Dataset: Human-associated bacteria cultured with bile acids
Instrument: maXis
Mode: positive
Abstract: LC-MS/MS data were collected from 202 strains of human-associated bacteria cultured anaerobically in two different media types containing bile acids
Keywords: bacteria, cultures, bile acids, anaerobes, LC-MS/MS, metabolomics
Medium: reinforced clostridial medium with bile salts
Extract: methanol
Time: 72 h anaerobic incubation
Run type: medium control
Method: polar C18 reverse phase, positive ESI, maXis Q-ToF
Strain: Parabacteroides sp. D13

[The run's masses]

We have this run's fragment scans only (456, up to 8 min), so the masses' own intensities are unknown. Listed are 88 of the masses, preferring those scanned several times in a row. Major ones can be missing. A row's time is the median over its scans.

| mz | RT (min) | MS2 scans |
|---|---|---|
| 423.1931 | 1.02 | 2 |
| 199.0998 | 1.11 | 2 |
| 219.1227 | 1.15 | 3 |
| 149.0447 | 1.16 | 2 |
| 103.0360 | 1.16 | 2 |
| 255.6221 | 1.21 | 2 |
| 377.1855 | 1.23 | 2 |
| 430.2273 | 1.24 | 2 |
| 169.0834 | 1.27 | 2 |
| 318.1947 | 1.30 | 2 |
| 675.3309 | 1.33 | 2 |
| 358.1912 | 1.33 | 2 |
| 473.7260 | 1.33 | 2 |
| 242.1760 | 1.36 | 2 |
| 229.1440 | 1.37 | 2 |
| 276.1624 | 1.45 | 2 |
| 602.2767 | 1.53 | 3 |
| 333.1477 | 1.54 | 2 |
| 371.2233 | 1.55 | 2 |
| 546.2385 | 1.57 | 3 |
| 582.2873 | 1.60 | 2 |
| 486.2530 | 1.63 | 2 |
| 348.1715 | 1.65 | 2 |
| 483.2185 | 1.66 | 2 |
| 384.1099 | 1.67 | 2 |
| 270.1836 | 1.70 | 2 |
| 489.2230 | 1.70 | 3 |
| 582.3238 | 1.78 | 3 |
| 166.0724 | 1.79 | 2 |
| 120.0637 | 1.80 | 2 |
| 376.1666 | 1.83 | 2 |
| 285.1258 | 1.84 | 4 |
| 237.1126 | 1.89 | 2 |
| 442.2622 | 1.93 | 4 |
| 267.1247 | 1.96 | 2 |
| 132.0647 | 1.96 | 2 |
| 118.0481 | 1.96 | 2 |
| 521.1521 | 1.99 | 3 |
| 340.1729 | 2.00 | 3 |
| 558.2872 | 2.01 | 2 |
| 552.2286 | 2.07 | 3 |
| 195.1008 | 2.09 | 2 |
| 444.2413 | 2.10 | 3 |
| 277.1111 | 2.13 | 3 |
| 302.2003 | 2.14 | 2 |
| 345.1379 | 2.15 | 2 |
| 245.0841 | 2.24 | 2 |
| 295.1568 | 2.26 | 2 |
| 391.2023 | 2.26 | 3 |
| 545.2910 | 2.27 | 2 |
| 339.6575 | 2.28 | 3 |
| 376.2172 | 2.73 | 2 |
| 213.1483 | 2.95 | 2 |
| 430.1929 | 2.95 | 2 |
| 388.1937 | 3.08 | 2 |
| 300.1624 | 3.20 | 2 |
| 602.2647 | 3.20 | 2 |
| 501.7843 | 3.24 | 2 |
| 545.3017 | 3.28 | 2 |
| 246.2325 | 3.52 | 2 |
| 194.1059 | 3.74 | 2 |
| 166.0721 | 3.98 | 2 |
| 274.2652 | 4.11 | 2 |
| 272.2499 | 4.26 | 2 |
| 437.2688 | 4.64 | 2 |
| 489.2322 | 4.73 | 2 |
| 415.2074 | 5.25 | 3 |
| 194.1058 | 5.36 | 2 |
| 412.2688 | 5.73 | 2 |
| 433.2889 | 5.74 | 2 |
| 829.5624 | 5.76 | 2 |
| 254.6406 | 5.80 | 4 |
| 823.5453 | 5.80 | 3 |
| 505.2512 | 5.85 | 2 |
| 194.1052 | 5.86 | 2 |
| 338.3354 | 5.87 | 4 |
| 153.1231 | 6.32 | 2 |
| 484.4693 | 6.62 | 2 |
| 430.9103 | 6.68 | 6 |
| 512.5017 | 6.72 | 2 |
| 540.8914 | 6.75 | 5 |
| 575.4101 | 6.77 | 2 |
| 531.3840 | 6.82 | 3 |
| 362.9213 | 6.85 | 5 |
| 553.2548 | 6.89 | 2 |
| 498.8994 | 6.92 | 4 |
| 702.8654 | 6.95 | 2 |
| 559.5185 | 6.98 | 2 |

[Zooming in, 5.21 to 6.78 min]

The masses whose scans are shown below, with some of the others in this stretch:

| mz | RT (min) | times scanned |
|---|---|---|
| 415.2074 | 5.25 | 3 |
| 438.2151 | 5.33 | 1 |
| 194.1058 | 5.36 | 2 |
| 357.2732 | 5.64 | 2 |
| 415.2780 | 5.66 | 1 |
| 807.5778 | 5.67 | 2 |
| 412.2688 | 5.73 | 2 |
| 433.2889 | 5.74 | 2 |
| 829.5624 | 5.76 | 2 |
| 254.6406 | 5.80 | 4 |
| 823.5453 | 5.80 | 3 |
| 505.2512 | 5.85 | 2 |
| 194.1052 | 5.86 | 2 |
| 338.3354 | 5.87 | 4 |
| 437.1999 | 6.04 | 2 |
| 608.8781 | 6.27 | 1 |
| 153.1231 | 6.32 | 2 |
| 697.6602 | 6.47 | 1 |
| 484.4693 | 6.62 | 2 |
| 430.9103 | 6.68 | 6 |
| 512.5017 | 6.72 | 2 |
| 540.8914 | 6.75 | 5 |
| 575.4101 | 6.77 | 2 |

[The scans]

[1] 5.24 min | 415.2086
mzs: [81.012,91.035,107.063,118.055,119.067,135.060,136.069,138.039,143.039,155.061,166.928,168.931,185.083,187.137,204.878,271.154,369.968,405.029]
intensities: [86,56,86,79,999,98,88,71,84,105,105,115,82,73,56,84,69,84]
Tentative composition C22H32NaO6+. A better scan would help confirm this.

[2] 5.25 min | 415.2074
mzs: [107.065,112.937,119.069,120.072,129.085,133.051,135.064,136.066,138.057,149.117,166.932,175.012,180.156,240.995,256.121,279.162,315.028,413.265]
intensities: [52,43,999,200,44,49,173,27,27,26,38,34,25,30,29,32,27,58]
Tentative composition C22H32NaO6+. A better scan would help confirm this.

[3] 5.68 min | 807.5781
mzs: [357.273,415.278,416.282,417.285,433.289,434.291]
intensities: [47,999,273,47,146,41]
Composition C48H80NaO8+; not identified further. A better scan would help confirm this. Much of the strong signal is not assigned to this ion.

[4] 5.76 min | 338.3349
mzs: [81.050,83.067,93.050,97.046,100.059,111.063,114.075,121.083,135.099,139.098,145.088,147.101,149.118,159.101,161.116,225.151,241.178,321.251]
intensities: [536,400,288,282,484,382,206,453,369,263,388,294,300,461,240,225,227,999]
Formula: undetermined. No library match.

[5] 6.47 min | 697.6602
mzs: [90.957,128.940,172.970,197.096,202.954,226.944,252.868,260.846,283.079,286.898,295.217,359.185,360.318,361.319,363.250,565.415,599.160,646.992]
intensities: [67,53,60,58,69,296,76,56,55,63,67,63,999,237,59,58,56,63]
Composition C44H86N2NaO2+; not identified further. A better scan would help confirm this. Much of the strong signal is not assigned to this ion.

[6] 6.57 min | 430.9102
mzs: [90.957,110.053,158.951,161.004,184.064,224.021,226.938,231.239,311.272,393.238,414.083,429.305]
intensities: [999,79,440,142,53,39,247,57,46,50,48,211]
Likely salt cluster ion. Estimated probability 0.80.

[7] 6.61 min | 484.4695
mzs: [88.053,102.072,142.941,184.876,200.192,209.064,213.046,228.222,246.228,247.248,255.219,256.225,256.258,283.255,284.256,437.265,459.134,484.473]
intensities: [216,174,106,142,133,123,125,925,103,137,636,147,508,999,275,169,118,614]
Tentative composition C30H62NO3+. A better scan would help confirm this. Much of the strong signal is not assigned to this ion.

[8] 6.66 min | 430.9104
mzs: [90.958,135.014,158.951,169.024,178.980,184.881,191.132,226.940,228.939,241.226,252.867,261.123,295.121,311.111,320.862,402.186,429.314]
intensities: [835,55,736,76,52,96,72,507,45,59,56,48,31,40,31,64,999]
Likely salt cluster ion. Estimated probability 0.80.

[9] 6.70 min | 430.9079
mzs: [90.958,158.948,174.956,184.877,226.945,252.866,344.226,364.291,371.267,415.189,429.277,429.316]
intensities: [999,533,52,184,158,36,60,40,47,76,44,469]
Likely inorganic or metal-containing ion. Estimated probability 0.80.

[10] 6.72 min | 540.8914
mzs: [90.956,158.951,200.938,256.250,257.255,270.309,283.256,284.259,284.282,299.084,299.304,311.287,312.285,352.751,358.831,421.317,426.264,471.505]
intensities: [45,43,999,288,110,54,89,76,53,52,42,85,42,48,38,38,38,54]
Likely inorganic or metal-containing ion. A better scan would help confirm this. Estimated probability 0.56.

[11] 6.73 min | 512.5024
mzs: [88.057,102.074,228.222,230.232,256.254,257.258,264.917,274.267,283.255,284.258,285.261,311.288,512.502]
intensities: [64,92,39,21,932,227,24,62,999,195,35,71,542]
Tentative composition C32H66NO3+. A better scan would help confirm this. Much of the strong signal is not assigned to this ion.

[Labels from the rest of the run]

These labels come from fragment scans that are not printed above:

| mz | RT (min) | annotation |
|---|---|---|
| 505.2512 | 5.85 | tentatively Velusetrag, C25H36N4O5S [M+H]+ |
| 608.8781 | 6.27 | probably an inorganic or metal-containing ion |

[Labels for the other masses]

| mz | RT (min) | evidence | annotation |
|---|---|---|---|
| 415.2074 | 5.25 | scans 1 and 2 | tentatively C22H32NaO6+ |
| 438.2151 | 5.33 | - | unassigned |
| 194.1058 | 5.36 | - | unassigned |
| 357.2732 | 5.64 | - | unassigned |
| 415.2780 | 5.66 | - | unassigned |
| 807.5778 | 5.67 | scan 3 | probably C48H80NaO8+ (the spectrum may be mixed) |
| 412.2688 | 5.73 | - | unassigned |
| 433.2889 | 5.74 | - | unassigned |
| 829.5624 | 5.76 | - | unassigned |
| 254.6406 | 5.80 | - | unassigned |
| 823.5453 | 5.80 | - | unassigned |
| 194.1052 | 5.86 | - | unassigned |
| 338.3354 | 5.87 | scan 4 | unassigned |
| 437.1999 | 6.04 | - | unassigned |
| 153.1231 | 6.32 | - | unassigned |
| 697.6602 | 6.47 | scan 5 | probably C44H86N2NaO2+ (the spectrum may be mixed) |
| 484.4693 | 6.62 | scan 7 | tentatively C30H62NO3+ (the spectrum may be mixed) |
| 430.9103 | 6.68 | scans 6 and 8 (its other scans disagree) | probably a salt cluster ion |
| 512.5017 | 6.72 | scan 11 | tentatively C32H66NO3+ (the spectrum may be mixed) |
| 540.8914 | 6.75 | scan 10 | probably an inorganic or metal-containing ion |
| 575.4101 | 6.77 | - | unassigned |